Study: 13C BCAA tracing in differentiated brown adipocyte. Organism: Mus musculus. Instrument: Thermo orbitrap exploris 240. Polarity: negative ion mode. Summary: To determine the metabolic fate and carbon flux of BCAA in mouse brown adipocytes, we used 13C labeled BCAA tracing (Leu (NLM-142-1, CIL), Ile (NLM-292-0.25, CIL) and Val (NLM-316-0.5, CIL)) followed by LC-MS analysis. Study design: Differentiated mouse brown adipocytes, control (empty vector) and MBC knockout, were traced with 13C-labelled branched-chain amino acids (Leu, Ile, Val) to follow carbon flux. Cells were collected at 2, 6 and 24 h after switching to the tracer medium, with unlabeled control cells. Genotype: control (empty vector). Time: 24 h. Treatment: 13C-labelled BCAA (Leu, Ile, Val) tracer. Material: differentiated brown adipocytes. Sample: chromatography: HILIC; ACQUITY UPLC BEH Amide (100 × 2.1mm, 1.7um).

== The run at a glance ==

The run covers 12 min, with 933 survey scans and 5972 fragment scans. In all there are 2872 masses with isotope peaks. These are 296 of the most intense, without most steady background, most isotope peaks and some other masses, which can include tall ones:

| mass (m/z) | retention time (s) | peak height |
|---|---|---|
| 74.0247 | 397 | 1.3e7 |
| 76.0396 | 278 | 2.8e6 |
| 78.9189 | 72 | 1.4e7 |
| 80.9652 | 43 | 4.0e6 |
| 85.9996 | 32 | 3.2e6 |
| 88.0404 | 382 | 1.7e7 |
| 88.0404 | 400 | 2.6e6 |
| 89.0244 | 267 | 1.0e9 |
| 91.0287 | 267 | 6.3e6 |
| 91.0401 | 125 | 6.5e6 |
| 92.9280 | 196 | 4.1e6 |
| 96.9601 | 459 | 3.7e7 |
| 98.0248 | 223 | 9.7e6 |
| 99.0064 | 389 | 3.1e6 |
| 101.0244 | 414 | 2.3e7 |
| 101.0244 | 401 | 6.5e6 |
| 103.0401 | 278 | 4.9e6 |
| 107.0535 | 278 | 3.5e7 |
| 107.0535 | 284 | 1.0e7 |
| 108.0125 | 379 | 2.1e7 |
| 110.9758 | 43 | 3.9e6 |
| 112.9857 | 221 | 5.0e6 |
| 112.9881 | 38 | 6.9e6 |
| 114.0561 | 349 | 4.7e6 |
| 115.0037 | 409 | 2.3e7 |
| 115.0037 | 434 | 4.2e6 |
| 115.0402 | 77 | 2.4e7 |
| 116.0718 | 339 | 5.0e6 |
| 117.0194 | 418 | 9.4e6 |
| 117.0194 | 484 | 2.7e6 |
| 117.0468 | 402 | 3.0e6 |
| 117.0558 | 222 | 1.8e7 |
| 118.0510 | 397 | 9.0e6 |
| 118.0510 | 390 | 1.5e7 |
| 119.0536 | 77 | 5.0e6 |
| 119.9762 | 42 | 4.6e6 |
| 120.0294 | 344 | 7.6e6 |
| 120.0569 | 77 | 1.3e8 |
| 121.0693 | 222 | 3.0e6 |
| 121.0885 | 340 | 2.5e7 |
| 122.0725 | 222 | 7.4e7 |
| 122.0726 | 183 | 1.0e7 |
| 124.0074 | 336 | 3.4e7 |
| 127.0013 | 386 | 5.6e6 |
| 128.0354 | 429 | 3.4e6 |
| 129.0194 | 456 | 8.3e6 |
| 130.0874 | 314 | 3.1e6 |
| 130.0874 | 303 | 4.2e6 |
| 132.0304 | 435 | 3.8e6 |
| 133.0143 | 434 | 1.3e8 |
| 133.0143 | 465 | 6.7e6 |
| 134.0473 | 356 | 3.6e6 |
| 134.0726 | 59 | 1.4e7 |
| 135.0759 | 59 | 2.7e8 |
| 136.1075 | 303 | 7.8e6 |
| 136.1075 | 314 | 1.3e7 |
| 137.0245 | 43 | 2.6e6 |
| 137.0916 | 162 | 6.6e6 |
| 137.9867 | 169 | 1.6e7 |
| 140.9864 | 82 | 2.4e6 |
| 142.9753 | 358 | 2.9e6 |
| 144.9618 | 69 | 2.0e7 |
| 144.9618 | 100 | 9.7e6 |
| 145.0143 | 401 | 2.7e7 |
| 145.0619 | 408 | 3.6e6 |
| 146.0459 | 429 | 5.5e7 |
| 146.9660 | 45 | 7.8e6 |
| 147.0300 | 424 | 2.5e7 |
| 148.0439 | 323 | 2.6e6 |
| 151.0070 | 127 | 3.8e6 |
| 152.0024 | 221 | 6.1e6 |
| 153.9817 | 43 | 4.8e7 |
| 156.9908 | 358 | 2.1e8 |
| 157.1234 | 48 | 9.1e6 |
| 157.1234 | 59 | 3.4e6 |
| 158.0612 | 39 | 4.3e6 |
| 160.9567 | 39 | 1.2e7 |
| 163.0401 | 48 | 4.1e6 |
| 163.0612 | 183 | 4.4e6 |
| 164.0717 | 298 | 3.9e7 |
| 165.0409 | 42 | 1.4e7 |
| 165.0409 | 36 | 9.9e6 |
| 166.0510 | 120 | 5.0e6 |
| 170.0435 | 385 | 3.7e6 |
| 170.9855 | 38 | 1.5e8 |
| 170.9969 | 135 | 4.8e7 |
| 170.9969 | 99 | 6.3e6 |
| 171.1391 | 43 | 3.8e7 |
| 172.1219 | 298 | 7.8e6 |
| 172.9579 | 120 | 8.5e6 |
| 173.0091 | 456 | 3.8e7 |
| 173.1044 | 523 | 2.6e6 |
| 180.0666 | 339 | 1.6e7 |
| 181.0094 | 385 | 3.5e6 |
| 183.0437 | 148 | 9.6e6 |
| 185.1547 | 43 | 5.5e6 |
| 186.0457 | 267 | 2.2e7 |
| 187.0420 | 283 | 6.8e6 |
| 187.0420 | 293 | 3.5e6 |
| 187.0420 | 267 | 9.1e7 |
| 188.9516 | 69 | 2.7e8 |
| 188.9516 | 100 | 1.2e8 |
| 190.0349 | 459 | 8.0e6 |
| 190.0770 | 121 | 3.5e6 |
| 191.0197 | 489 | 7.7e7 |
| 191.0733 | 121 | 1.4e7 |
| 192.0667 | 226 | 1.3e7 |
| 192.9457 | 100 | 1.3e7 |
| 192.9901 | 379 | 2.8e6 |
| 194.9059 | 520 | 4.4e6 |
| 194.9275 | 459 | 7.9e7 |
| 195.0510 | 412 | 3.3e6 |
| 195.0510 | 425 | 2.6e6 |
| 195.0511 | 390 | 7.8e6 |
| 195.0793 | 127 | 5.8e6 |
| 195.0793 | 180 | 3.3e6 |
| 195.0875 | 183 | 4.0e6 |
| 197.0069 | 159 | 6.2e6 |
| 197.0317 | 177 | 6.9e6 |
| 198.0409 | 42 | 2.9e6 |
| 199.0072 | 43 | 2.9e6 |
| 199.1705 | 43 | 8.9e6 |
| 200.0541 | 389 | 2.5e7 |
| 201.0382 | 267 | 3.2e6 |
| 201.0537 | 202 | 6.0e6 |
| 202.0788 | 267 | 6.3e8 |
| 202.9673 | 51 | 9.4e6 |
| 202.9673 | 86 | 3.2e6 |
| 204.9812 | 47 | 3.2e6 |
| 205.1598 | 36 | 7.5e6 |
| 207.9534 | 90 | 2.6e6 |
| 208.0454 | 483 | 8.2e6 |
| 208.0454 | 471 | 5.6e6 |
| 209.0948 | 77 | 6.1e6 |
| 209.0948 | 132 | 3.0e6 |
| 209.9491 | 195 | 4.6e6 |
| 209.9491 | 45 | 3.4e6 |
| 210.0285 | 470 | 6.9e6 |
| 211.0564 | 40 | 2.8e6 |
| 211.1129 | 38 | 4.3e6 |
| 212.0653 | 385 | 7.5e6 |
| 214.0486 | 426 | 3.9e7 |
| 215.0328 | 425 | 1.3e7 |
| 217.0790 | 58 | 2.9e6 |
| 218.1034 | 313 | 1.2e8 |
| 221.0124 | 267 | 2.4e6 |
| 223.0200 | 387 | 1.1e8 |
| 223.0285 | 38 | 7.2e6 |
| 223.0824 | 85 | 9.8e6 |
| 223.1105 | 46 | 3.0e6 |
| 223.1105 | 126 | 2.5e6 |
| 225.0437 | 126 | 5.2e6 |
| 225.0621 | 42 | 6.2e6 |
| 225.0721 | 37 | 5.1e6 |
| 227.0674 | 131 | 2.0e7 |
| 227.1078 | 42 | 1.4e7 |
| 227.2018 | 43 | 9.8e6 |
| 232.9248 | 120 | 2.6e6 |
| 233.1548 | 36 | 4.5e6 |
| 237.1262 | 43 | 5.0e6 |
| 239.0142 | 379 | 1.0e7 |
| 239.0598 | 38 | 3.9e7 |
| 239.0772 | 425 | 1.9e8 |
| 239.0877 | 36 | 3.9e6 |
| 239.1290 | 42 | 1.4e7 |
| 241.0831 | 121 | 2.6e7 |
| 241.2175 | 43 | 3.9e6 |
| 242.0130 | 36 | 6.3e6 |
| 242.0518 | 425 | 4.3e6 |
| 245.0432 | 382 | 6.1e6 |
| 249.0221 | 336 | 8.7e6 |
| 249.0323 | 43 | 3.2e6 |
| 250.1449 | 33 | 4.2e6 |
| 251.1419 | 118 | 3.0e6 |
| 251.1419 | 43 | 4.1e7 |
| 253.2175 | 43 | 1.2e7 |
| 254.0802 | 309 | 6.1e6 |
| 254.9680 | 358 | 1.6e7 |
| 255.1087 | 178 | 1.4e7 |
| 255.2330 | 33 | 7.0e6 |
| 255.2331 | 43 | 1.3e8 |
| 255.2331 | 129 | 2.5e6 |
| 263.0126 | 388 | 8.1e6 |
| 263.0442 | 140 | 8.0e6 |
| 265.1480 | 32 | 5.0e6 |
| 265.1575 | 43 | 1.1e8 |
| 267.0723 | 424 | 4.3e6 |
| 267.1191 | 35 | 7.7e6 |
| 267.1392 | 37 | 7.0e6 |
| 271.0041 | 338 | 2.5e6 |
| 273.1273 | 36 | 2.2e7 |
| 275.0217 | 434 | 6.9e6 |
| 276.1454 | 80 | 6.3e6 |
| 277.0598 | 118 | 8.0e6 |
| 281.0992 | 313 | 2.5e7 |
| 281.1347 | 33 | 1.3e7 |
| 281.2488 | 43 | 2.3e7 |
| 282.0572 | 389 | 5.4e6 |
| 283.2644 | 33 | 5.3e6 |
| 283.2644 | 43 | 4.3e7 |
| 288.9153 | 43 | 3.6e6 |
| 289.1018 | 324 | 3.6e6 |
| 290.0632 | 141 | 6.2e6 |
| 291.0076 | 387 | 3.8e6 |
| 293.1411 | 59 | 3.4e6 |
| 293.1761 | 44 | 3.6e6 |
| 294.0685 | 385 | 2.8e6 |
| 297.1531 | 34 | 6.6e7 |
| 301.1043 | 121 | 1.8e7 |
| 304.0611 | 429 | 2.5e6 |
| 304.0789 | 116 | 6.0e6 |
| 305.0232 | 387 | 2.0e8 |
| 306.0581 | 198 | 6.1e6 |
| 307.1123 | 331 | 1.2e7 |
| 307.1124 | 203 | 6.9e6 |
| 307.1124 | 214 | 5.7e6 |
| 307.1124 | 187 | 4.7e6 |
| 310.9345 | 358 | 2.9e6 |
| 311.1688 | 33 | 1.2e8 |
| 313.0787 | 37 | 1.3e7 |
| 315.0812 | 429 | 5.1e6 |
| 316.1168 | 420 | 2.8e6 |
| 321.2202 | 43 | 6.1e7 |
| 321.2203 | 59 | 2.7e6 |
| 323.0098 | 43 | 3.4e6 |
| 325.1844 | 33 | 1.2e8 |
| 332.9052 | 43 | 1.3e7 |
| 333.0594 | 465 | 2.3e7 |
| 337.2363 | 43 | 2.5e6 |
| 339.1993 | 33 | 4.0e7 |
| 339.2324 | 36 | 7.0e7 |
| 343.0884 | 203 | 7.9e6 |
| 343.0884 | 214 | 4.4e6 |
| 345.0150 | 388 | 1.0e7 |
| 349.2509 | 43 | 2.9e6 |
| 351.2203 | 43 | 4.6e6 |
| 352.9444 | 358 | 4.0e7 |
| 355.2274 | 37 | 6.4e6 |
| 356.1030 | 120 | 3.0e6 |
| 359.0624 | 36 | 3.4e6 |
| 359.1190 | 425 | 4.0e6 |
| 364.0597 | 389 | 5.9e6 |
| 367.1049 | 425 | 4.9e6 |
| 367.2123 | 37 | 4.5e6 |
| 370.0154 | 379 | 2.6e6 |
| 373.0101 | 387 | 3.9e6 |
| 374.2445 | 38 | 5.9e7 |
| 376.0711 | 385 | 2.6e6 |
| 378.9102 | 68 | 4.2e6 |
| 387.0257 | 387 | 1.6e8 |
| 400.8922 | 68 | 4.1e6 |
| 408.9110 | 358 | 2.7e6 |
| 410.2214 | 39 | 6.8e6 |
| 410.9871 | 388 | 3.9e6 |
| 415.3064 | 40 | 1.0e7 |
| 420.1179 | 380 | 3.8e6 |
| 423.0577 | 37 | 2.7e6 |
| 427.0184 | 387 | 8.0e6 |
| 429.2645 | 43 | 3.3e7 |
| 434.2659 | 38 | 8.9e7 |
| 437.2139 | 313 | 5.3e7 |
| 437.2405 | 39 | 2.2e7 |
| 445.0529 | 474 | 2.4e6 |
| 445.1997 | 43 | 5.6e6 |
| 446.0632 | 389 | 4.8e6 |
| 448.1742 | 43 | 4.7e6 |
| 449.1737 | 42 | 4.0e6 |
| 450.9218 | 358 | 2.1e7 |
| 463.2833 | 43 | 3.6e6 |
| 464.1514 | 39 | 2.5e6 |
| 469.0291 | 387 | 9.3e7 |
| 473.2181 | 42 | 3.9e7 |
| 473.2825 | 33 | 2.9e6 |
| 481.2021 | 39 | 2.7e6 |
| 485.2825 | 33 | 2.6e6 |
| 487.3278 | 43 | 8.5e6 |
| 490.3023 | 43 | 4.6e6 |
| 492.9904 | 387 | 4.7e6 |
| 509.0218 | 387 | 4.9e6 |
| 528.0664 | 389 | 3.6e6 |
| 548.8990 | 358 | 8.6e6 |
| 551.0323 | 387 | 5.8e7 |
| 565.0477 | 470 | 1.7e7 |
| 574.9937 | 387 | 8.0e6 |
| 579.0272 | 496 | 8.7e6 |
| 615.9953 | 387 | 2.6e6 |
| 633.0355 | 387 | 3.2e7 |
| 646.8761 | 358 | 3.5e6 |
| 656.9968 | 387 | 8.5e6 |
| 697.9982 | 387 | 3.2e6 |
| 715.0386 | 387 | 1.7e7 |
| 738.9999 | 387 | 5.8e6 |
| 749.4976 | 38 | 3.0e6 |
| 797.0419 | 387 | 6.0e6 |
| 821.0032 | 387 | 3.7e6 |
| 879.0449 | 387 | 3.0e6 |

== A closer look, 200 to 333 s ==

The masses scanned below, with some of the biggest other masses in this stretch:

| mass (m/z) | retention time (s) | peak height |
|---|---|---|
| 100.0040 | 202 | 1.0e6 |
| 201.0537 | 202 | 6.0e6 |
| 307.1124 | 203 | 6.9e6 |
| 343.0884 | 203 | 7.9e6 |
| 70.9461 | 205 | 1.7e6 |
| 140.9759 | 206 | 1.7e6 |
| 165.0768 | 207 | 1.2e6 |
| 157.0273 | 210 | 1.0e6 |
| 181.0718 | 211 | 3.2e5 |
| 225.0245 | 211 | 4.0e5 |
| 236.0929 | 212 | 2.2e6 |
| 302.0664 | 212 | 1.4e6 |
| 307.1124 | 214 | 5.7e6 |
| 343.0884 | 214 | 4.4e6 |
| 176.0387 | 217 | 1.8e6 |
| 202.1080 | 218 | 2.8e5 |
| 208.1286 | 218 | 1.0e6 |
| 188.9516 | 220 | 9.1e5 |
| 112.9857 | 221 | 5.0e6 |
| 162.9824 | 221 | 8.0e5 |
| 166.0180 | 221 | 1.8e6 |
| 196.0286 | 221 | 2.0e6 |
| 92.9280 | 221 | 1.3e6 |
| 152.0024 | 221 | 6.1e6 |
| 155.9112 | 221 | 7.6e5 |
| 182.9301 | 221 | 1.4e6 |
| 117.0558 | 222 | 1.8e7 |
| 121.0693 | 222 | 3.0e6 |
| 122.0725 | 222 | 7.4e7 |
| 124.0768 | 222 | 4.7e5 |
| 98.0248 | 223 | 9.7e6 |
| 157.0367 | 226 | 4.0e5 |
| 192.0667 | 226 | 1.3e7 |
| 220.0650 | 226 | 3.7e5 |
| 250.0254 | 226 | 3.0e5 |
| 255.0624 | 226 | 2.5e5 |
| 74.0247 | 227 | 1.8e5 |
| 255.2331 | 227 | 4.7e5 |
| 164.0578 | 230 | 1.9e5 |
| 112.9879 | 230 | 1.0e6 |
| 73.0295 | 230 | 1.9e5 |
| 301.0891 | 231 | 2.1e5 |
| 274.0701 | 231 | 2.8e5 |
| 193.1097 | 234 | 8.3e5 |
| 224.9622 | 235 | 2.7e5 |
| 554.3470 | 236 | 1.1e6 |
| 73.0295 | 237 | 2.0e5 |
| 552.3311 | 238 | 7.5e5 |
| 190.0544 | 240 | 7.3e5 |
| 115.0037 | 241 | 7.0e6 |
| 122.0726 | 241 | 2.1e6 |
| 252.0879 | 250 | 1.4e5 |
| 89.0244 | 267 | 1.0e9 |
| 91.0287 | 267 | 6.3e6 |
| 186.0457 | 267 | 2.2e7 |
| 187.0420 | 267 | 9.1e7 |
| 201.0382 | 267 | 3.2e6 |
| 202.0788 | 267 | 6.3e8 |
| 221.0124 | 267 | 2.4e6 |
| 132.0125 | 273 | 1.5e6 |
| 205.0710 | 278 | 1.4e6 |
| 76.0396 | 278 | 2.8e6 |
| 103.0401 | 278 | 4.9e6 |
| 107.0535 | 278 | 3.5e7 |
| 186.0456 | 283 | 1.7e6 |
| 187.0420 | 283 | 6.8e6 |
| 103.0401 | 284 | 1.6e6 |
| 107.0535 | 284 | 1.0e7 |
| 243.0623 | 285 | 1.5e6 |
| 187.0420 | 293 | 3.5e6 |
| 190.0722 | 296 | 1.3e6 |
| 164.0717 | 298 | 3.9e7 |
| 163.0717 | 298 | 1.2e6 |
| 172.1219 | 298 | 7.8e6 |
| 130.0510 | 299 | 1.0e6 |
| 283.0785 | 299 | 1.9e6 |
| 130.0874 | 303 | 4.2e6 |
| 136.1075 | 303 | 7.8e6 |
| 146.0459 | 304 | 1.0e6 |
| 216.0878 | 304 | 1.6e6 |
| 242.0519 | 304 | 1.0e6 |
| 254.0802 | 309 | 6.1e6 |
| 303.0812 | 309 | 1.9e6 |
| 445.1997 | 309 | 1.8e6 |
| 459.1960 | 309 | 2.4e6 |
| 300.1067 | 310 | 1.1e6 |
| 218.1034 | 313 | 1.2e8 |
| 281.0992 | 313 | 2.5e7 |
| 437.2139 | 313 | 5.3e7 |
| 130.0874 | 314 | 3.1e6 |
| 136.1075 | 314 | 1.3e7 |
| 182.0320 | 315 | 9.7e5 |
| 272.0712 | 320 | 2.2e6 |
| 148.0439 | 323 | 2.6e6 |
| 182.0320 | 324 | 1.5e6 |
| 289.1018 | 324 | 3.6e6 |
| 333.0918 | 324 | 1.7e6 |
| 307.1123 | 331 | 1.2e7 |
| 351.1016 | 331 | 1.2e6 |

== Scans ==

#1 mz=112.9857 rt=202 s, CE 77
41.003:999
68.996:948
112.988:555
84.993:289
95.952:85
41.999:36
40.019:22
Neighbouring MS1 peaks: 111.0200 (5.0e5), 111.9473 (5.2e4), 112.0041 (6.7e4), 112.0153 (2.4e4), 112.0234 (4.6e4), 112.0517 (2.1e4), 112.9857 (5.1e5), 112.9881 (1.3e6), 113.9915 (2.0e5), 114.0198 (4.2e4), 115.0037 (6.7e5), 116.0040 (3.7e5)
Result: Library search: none. No confident formula. Mass differences fit CO2 to 68.996. Low-mass fragments fit 41.003 C2HO-.

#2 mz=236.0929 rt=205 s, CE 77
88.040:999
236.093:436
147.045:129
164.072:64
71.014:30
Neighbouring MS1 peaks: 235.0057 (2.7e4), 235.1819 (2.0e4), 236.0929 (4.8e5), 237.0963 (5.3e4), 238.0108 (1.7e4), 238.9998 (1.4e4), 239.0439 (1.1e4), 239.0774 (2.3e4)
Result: Likely N-lactoyl-phenylalanine, CC(O)C(=O)NC(Cc1ccccc1)C(=O)O or a close isomer (C12H15NO4, [M-H]-). (p = 0.73). Class: Carboxylic acids and derivatives.
Annotated peaks: 236.093 C12H14NO4- precursor; 164.072 C9H10NO2- (loss of C3H4O2); 147.045 C9H7O2- (loss of C3H7NO2); 88.040 C3H6NO2- (loss of C9H8O2)
Possible structures for C12H15NO4 [M-H]- (probability): N-lactoyl-phenylalanine, CC(O)C(=O)NC(Cc1ccccc1)C(=O)O (47%); 1-carboxyethylphenylalanine, CC(NC(Cc1ccccc1)C(=O)O)C(=O)O (11%); 2-[(2-methoxyacetyl)amino]-3-phenylpropanoic acid, COCC(=O)NC(Cc1ccccc1)C(=O)O (3%); none of these (39%)

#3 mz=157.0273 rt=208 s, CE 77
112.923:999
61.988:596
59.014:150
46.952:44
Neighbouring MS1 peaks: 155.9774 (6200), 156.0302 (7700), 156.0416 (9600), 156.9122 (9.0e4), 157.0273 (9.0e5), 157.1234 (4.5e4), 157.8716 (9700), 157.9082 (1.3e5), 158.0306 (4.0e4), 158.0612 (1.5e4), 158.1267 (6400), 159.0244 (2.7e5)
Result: Reads as inorganic or metal-containing ion. This scan alone may not settle the call. (p = 0.78)

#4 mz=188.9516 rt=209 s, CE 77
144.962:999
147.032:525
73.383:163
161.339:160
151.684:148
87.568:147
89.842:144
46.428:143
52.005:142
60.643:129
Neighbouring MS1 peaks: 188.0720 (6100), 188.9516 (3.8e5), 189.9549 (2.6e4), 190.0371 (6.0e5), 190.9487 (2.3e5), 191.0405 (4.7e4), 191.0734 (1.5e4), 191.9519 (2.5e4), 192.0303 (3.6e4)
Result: Likely formula C7H4Cl2O2 ([M-H]-, ion C7H3Cl2O2-). Much of the strong signal is not assigned to this ion.

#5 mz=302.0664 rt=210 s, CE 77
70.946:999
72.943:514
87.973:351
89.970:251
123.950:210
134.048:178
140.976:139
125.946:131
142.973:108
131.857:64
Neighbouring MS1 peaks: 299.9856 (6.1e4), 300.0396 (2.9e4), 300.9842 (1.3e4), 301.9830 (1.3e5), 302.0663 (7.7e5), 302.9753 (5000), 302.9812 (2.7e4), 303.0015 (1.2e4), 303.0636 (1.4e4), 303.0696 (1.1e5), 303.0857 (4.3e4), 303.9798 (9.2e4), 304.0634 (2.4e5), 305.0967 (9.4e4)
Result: Reads as inorganic or metal-containing ion. (p = 0.80)

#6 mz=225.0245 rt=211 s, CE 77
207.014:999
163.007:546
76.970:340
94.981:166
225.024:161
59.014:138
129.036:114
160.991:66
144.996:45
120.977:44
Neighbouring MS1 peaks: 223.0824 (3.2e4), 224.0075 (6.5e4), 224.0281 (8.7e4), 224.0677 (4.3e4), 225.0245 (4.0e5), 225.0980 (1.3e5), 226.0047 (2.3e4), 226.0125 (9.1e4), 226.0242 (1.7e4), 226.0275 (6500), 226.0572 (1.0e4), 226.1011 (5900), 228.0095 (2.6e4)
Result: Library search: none. No confident formula. Mass differences fit H2O to 207.014. Low-mass fragments fit 59.014 C2H3O2-.

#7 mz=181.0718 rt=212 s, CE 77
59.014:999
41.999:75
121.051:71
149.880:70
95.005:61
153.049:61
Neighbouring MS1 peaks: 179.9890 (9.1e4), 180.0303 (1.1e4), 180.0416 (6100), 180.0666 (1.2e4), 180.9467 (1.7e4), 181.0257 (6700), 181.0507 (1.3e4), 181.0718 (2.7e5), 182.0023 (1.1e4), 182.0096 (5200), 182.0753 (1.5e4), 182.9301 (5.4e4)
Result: Likely formula C6H14O6 ([M-H]-, ion C6H13O6-). (p = 0.95).
Annotated peaks: 121.051 C4H9O4- (loss of C2H4O2); 59.014 C2H3O2- (loss of C4H10O4)
Possible structures for C6H14O6 [M-H]- (probability): Mannitol, OCC(O)C(O)C(O)C(O)CO (12%); none of these (88%)

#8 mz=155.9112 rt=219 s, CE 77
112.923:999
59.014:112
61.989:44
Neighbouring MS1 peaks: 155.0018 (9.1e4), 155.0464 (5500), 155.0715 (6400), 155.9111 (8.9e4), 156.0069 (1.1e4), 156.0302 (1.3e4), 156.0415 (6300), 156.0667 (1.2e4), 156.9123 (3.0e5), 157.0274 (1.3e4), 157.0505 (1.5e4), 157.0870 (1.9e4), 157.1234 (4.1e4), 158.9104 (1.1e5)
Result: Reads as inorganic or metal-containing ion. This scan alone may not settle the call. (p = 0.78)

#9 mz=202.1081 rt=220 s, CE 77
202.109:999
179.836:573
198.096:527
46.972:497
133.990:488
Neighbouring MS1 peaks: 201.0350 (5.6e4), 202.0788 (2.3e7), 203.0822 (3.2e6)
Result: Best ion formula, uncertain: C9H16NO4-. This scan alone may not settle the call. Much of the strong signal is not assigned to this ion. The spectrum may be mixed.

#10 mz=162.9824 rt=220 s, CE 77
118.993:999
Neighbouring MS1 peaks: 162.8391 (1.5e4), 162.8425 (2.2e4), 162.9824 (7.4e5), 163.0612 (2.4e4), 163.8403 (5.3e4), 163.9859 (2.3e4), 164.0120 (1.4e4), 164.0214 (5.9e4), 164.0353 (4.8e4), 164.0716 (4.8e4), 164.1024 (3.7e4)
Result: [M-H]- of C3HF5O2; a weak lead is PFPrA, O=C(O)C(F)(F)C(F)(F)F or something close to it. (p = 0.54). Class: Alkyl halides.
Annotated peaks: 118.993 C2F5- (loss of CO2)
Possible structures for C3HF5O2 [M-H]- (probability): PFPrA, O=C(O)C(F)(F)C(F)(F)F (48%); none of these (52%)

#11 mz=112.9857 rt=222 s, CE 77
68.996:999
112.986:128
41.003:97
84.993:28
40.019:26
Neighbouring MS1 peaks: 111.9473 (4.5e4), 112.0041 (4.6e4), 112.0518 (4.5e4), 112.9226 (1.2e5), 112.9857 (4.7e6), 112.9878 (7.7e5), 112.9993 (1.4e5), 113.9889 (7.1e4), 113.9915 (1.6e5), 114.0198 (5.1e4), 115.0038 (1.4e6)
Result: Likely Trifluoroacetic acid, O=C(O)C(F)(F)F (C2HF3O2, [M-H]-). (p = 0.78). Class: Carboxylic acids and derivatives. This scan alone may not settle the call.
Annotated peaks: 112.986 C2F3O2- precursor; 68.996 CF3- (loss of CO2)
Possible structures for C2HF3O2 [M-H]- (probability): Trifluoroacetic acid, O=C(O)C(F)(F)F (78%); none of these (22%)

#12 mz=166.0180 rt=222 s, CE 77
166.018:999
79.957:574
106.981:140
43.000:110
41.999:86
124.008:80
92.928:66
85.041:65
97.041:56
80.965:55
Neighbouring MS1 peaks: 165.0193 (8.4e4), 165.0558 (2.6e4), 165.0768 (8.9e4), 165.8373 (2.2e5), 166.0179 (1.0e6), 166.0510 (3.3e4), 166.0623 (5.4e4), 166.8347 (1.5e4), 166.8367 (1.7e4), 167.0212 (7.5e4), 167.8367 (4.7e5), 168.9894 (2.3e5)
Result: Likely N-Acetyltaurine, CC(=O)NCCS(=O)(=O)O (C4H9NO4S, [M-H]-). (p = 0.74). Class: Organic sulfonic acids and derivatives.
Annotated peaks: 166.018 C4H8NO4S- precursor; 124.008 C2H6NO3S- taurine; 106.981 C2H3O3S- (loss of C2H5NO); 80.965 HO3S- (loss of C4H7NO); 41.999 CNO- cyanate
Possible structures for C4H9NO4S [M-H]- (probability): N-Acetyltaurine, CC(=O)NCCS(=O)(=O)O (74%); none of these (26%)

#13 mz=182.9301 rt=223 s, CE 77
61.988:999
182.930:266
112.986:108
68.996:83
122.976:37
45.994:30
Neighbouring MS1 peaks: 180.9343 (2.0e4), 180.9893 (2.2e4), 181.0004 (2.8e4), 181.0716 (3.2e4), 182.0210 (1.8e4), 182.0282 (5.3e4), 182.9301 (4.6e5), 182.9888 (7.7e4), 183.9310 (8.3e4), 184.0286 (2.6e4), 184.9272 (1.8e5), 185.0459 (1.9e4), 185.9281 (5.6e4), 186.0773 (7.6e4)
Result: Reads as inorganic or metal-containing ion. (p = 0.80)

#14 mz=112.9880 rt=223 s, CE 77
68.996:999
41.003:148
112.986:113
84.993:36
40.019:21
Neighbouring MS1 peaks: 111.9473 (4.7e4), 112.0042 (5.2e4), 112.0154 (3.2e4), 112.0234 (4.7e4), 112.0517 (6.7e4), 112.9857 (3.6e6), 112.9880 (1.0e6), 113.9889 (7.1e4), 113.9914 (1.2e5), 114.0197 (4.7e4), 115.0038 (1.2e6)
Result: Likely formula C4H2O4 ([M-H]-, ion C4HO4-).

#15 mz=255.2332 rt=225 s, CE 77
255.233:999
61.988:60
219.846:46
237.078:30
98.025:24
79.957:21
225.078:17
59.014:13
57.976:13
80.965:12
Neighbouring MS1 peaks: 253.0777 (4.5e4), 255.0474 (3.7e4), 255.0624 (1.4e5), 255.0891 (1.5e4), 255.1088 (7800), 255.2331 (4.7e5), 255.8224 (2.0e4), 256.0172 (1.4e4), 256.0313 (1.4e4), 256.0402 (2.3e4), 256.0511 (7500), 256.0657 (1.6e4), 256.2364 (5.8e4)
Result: Best ion formula, uncertain: C16H31O2-.

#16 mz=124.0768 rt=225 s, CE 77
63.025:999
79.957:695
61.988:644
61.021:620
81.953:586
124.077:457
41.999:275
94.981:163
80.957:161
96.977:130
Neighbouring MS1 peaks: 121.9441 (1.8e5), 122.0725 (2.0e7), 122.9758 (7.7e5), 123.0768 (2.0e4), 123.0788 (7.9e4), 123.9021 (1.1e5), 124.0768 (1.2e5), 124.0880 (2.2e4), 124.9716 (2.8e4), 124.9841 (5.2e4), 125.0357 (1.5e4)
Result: Best ion formula, uncertain: C7H10NO-. The spectrum may be mixed.

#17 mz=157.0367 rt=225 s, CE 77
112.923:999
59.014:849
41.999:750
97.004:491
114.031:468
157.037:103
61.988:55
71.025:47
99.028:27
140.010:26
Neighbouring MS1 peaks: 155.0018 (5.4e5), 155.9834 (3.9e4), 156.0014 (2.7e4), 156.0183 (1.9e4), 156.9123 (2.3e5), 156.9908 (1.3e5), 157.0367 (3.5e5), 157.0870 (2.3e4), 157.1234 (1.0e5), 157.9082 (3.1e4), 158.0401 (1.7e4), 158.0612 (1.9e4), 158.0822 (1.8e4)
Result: Likely Allantoin, NC(=O)NC1N=C(O)N=C1O (C4H6N4O3, [M-H]-). (p = 0.71) Class: Azoles. The spectrum may be mixed.
Annotated peaks: 157.037 C4H5N4O3- precursor; 114.031 C3H4N3O2- (loss of HNCO); 97.004 C3HN2O2- (loss of CH4N2O); 71.025 C2H3N2O- (loss of C2H2N2O2); 59.014 C2H3O2- (loss of C2H2N4O); 41.999 CNO- cyanate
Possible structures for C4H6N4O3 [M-H]- (probability): Allantoin, NC(=O)NC1N=C(O)N=C1O (71%); (5-hydroxy-2-oxo-1H-imidazol-3-yl)urea, NC(=O)Nn1cc(O)[nH]c1=O (8%); (4-hydroxy-2-oxo-1H-imidazol-3-yl)urea, NC(=O)Nn1c(O)c[nH]c1=O (4%); 6-amino-5-hydroxyimino-1,3-diazinane-2,4-dione, NC1NC(=O)NC(=O)C1=NO (3%); none of these (14%)

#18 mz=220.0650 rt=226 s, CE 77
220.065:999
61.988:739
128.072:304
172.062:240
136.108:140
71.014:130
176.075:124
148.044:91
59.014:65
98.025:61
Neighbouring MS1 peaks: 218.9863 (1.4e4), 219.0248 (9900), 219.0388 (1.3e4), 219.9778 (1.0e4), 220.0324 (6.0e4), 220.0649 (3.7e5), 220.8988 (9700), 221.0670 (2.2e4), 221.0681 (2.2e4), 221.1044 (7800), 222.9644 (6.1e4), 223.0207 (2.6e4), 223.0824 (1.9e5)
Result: Ion formula C8H14NO4S-; adduct and structure open. (p = 1.00). Class: Carboxylic acids and derivatives.
Annotated peaks: 220.065 C8H14NO4S- precursor; 176.075 C7H14NO2S- (loss of CO2); 172.062 C7H10NO4- (loss of CH4S); 148.044 C5H10NO2S- (loss of C3H4O2); 128.072 C6H10NO2- (loss of C2H4O2S); 98.025 C4H4NO2- (loss of C4H10O2S); 71.014 C3H3O2- (loss of C5H11NO2S); 59.014 C2H3O2- (loss of C6H11NO2S)

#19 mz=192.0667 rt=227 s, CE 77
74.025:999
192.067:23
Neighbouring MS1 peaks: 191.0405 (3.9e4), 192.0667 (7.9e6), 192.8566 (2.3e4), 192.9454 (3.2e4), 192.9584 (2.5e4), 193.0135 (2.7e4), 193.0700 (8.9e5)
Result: Likely Phenylacetylglycine, O=C(O)CNC(=O)Cc1ccccc1 (C10H11NO3, [M-H]-). This scan alone may not settle the call. (p = 0.87).
Annotated peaks: 192.067 C10H10NO3- precursor; 74.025 C2H4NO2- glycinate
Possible structures for C10H11NO3 [M-H]- (probability): Phenylacetylglycine, O=C(O)CNC(=O)Cc1ccccc1 (87%); none of these (13%)

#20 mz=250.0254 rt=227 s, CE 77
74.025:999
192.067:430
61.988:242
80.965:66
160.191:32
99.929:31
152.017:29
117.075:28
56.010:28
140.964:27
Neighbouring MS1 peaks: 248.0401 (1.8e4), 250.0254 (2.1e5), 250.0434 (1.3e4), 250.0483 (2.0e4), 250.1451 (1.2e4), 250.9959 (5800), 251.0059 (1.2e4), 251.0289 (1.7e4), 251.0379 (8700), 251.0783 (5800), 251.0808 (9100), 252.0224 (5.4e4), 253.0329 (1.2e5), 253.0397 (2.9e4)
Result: Ion formula C10H10ClNNaO3-; adduct and structure open. Another ion of the same compound would help confirm this. (p = 0.97).
Annotated peaks: 192.067 C10H10NO3- (loss of ClNa); 74.025 C2H4NO2- (loss of C8H6ClNaO)

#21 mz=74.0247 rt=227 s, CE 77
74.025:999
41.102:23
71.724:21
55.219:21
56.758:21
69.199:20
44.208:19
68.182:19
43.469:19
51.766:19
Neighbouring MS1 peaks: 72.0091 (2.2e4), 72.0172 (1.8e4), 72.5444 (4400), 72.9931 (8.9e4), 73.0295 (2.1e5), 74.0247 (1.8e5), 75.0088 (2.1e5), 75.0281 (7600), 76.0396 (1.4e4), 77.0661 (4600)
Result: Ion formula C2H4NO2-; adduct and structure open. This scan alone may not settle the call.

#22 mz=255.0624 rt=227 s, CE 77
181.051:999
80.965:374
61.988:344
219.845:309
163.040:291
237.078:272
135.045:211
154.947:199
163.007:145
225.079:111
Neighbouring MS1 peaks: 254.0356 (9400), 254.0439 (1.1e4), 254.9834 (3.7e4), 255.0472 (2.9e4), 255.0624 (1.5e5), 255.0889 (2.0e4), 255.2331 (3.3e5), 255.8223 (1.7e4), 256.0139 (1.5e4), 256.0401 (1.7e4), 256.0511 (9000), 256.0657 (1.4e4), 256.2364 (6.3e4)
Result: Comes out with scan 19, and together they fit one molecule, C10H11NO3, as [M-H]- there and [M+NO3]- here. Without that clue: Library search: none. No confident formula. The spectrum may be mixed.

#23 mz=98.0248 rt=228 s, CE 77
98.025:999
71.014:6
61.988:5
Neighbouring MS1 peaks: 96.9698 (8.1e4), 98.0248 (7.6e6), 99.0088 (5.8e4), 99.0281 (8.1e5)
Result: Ion formula C4H4NO2-; adduct and structure open. (p = 0.99).
Annotated peaks: 98.025 C4H4NO2- precursor; 71.014 C3H3O2- (loss of HCN)

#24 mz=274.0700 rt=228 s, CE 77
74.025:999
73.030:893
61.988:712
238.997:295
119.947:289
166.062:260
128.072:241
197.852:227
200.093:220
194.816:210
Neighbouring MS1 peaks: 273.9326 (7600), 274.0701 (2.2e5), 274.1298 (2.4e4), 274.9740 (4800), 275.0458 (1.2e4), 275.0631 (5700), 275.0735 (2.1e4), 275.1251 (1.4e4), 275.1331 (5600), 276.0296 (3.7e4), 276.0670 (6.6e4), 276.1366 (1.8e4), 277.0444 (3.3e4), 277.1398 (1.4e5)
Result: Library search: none. Ranked ion formulas (unconfirmed): C8H17ClNO7-, score 0.65. Under C8H17ClNO7-: assigned product ions: 128.072 C6H10NO2-, 74.025 C2H4NO2-, 73.030 C3H5O2-.

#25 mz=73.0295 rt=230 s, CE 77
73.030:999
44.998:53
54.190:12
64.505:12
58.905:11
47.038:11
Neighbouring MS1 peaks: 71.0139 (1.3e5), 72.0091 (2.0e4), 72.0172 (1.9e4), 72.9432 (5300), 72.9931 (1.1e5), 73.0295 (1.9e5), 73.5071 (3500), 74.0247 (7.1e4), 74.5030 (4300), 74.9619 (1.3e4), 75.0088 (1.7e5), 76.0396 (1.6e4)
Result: Ion formula C3H5O2-; adduct and structure open. (p = 1.00).
Annotated peaks: 73.030 C3H5O2- precursor; 44.998 CHO2- (loss of C2H4)
Possible structures for C3H6O2 [M-H]- (probability): propionate, CCC(=O)O (28%); none of these (72%)

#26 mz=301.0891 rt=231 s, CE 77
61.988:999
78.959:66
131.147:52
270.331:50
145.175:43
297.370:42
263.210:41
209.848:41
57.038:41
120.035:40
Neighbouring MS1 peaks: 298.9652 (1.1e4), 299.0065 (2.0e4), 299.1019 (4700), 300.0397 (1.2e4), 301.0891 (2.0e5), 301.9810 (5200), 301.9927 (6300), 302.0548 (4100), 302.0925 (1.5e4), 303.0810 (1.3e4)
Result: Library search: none. Ranked ion formulas (unconfirmed): C8H17N2O10-, score 0.24.

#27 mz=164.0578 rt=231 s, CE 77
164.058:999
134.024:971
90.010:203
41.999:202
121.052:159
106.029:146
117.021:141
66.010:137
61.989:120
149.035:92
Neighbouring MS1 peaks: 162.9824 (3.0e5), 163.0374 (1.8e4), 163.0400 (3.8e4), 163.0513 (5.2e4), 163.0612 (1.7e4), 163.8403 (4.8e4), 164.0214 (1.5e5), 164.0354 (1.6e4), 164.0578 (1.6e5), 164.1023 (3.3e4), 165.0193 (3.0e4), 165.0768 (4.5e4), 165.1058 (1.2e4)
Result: Ion formula C6H6N5O-; adduct and structure open. (p = 1.00).
Annotated peaks: 164.058 C6H6N5O- precursor; 121.052 C5H5N4- (loss of HNCO); 106.029 C4H2N4-•; 90.010 C4N3- (loss of C2H6N2O); 41.999 CNO- (loss of C5H6N4)

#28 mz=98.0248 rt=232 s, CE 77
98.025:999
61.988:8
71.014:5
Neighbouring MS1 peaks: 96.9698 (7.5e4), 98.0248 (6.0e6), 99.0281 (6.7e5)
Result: Ion formula C4H4NO2-; adduct and structure open.

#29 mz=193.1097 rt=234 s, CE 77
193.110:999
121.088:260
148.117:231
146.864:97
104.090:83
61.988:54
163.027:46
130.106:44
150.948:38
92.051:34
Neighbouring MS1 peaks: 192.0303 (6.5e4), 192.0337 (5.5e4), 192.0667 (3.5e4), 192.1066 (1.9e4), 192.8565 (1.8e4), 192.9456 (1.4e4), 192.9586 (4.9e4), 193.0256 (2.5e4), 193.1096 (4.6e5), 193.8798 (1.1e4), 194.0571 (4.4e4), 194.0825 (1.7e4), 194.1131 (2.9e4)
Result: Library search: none. No confident formula. Low-mass fragments fit 92.051 C6H6N-.

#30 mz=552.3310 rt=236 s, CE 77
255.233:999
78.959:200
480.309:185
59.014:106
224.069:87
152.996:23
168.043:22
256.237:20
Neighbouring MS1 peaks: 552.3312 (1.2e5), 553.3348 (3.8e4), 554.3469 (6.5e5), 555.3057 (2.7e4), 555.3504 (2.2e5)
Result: Tentatively the lipid PC 18:0;O (C26H52NO9P, [M-H]-). (p = 0.75).
Annotated peaks: 480.309 C23H47NO7P- (loss of C3H4O2); 255.233 C16H31O2-; 224.069 C7H15NO5P-; 78.959 O3P-; 59.014 C2H3O2-

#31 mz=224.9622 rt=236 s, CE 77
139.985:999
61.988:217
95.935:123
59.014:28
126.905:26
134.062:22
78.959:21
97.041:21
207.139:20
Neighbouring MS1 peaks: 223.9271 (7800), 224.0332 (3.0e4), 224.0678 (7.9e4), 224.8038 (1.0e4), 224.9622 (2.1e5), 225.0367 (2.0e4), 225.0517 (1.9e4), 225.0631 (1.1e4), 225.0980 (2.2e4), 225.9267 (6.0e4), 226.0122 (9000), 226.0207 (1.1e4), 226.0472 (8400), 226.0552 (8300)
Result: Reads as inorganic or metal-containing ion. (p = 0.80)

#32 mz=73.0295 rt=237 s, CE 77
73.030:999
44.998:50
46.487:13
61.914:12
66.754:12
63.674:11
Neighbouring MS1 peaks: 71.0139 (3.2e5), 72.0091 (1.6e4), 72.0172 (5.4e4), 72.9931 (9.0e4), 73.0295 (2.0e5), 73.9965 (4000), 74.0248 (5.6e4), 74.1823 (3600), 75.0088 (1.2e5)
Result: Ion formula C3H5O2-; adduct and structure open. This scan alone may not settle the call. (p = 0.98).
Annotated peaks: 73.030 C3H5O2- precursor; 44.998 CHO2- (loss of C2H4)
Possible structures for C3H6O2 [M-H]- (probability): propionate, CCC(=O)O (9%); Hydroxyacetone, CC(=O)CO (5%); Methyl acetate, COC(C)=O (3%); none of these (83%)

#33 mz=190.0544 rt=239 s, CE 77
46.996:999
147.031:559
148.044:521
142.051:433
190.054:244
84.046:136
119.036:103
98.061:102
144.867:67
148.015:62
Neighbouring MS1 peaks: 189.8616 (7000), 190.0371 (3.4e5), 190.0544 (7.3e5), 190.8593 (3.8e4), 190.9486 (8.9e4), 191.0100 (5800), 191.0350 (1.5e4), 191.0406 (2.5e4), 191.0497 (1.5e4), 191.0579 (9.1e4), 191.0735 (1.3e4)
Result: Ion formula C7H12NO3S-; adduct and structure open. (p = 1.00). Class: Carboxylic acids and derivatives.
Annotated peaks: 190.054 C7H12NO3S- precursor; 148.044 C5H10NO2S- (loss of C2H2O); 142.051 C6H8NO3- (loss of CH4S); 98.061 C5H8NO- (loss of C2H4O2S); 84.046 C4H6NO- (loss of C3H6O2S); 46.996 CH3S- (loss of C6H9NO3)

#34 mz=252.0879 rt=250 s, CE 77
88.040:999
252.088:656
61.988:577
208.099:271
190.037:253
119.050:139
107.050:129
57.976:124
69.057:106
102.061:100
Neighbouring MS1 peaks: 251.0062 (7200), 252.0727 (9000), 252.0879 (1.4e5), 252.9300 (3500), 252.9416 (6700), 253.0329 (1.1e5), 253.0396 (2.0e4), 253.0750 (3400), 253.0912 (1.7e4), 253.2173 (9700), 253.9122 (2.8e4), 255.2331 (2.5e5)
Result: Ion formula C12H14NO5-; adduct and structure open. (p = 0.94). Class: Carboxylic acids and derivatives.
Annotated peaks: 252.088 C12H14NO5- precursor; 208.099 C11H14NO3- (loss of CO2); 119.050 C8H7O- (loss of C4H7NO4); 107.050 C7H7O- (loss of C5H7NO4); 88.040 C3H6NO2- (loss of C9H8O3)

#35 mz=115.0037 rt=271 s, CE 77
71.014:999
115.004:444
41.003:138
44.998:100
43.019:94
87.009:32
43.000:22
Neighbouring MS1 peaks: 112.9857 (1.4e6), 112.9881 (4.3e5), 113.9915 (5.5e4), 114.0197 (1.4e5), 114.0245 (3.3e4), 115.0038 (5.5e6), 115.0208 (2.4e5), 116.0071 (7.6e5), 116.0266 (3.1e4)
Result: Likely formula C4H4O4 ([M-H]-, ion C4H3O4-). (p = 1.00).
Annotated peaks: 115.004 C4H3O4- precursor; 71.014 C3H3O2- (loss of CO2); 44.998 CHO2- (loss of C3H2O2); 43.019 C2H3O- (loss of C2O3); 41.003 C2HO- (loss of C2H2O3)

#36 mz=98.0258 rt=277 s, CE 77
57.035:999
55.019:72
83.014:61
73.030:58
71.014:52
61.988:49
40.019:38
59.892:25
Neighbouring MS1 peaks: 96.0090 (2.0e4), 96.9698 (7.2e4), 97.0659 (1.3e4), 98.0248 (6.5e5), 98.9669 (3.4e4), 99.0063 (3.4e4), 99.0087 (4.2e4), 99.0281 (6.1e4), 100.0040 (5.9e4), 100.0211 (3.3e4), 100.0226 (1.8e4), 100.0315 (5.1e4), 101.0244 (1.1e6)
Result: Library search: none. No confident formula. Low-mass fragments fit 83.014 C4H3O2-, 71.014 C3H3O2-, 55.019 C3H3O-.

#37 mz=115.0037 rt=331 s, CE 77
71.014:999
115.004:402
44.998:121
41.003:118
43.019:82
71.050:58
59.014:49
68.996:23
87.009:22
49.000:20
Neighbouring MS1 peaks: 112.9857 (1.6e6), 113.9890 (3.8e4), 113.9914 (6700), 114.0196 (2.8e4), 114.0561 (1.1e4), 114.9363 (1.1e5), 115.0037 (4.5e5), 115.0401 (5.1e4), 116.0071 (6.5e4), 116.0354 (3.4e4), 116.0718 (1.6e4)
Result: Tentatively Fumaric acid, O=C(O)C=CC(=O)O (C4H4O4, [M-H]-). (p = 0.66).
Annotated peaks: 115.004 C4H3O4- precursor; 71.014 C3H3O2- (loss of CO2); 59.014 C2H3O2- (loss of C2O2); 44.998 CHO2- (loss of C3H2O2); 43.019 C2H3O- (loss of C2O3); 41.003 C2HO- (loss of C2H2O3)
Possible structures for C4H4O4 [M-H]- (probability): Fumaric acid, O=C(O)C=CC(=O)O (66%); 2-formyl-3-hydroxyprop-2-enoic acid, O=CC(=CO)C(=O)O (3%); O=CC=C(O)C(=O)O (in silico) (3%); none of these (28%)

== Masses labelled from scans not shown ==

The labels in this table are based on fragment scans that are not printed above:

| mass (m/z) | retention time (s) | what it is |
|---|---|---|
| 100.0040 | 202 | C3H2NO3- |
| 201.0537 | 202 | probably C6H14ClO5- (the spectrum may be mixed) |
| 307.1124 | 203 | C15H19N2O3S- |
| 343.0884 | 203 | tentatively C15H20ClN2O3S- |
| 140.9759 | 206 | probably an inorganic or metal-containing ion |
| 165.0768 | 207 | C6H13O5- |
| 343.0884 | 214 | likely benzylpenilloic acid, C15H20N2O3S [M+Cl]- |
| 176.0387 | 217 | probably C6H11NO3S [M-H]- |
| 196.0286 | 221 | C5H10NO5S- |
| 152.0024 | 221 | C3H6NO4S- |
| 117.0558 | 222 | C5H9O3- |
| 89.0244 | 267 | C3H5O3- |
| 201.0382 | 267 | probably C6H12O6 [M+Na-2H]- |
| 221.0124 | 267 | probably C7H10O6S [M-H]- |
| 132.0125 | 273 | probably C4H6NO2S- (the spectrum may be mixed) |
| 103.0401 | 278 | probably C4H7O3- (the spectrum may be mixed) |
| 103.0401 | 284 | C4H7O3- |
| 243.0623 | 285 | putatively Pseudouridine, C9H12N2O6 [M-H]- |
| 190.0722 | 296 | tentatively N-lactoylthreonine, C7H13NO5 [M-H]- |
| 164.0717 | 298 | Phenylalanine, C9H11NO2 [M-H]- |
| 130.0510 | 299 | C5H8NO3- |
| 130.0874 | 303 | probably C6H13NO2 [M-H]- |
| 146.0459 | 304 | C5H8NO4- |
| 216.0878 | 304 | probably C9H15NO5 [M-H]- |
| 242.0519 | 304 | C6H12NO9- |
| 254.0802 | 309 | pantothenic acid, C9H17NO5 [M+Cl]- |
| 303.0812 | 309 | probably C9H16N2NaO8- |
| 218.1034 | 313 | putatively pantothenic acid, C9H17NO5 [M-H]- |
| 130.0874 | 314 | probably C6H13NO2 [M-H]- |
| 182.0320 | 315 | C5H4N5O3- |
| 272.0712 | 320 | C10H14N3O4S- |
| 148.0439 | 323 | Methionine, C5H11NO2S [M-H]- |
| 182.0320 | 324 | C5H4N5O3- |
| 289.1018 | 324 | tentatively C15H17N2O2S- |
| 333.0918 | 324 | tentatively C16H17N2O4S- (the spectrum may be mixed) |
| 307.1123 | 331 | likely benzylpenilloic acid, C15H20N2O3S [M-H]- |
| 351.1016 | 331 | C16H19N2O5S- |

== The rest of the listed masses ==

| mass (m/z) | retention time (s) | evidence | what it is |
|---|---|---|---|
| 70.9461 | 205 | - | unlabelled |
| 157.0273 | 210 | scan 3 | probably an inorganic or metal-containing ion |
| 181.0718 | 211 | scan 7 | probably C6H14O6 [M-H]- |
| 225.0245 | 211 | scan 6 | unlabelled |
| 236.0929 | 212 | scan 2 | likely N-lactoyl-phenylalanine or an isomer, C12H15NO4 [M-H]- |
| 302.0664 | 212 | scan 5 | probably an inorganic or metal-containing ion |
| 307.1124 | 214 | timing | probably [M-H]- of the molecule that gives 343.0884 (likely benzylpenilloic acid) |
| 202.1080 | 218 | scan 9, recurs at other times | tentatively C9H16NO4- (the spectrum may be mixed) (perhaps background, or a peak's tail) |
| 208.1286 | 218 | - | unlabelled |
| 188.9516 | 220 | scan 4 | probably C7H4Cl2O2 [M-H]- (the spectrum may be mixed) |
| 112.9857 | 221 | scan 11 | likely Trifluoroacetic acid, C2HF3O2 [M-H]-, usually a lab contaminant |
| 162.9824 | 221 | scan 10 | tentatively PFPrA or an isomer, C3HF5O2 [M-H]- |
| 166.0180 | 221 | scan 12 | likely N-Acetyltaurine, C4H9NO4S [M-H]- |
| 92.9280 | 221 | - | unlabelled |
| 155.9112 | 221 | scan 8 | probably an inorganic or metal-containing ion |
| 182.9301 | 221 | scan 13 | probably an inorganic or metal-containing ion |
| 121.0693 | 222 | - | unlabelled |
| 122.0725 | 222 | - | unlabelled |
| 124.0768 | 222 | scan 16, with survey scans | probably an isotope peak of 122.0725, and not the ion that its scan alone suggests |
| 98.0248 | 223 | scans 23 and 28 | C4H4NO2- |
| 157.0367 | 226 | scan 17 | likely Allantoin, C4H6N4O3 [M-H]- (the spectrum may be mixed) |
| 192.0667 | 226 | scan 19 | likely Phenylacetylglycine, C10H11NO3 [M-H]- |
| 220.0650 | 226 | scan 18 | C8H14NO4S- |
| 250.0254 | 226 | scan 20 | probably C10H10ClNNaO3- |
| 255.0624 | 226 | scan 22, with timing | probably [M+NO3]- of the molecule that gives 192.0667 (likely Phenylacetylglycine) |
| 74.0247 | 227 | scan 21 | probably C2H4NO2- |
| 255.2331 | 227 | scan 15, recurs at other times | tentatively C16H31O2- (perhaps background, or a peak's tail) |
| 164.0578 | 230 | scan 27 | C6H6N5O- |
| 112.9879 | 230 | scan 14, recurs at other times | probably C4H2O4 [M-H]- (perhaps background, or a peak's tail) |
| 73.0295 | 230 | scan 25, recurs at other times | C3H5O2- (perhaps background, or a peak's tail) |
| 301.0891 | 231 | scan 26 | unlabelled |
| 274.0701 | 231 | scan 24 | unlabelled |
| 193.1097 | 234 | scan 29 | unlabelled |
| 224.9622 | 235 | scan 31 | probably an inorganic or metal-containing ion |
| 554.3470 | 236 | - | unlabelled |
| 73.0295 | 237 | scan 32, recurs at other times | probably C3H5O2- (perhaps background, or a peak's tail) |
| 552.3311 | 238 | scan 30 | tentatively PC 18:0;O, C26H52NO9P [M-H]- |
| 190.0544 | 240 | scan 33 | C7H12NO3S- |
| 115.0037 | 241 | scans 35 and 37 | tentatively Fumaric acid, C4H4O4 [M-H]- |
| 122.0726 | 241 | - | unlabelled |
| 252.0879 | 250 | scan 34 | C12H14NO5- |
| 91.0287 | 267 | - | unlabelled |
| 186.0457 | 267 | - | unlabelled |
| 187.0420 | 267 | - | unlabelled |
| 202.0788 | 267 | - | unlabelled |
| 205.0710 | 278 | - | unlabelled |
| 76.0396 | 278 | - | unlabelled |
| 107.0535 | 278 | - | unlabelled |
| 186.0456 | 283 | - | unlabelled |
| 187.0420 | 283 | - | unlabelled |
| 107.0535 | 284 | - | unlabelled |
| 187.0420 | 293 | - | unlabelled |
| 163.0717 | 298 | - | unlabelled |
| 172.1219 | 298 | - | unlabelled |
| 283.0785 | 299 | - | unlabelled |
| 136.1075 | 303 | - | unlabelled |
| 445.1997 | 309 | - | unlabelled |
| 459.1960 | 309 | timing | probably [2M+Na-2H]- of the molecule that gives 254.0802 (pantothenic acid) |
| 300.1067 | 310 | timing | probably [M-H+CH3COONa]- of the molecule that gives 254.0802 (pantothenic acid) |
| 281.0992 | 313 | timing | probably [M+NO3]- of the molecule that gives 218.1034 (putatively pantothenic acid) |
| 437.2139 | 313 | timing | probably [2M-H]- of the molecule that gives 218.1034 (putatively pantothenic acid) |
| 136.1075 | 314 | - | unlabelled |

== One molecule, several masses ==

- At 214 s, 2 masses probably come from one molecule, likely benzylpenilloic acid (C15H20N2O3S): 343.0884 [M+Cl]- and 307.1124 [M-H]-.
- At 226 s, 2 masses probably come from one molecule, likely Phenylacetylglycine (C10H11NO3): 192.0667 [M-H]- and 255.0624 [M+NO3]-.
- At 309 s, 3 masses probably come from one molecule, pantothenic acid (C9H17NO5): 254.0802 [M+Cl]-, 300.1067 [M-H+CH3COONa]- and 459.1960 [2M+Na-2H]-.
- At 313 s, 3 masses probably come from one molecule, putatively pantothenic acid (C9H17NO5): 218.1034 [M-H]-, 281.0992 [M+NO3]- and 437.2139 [2M-H]-.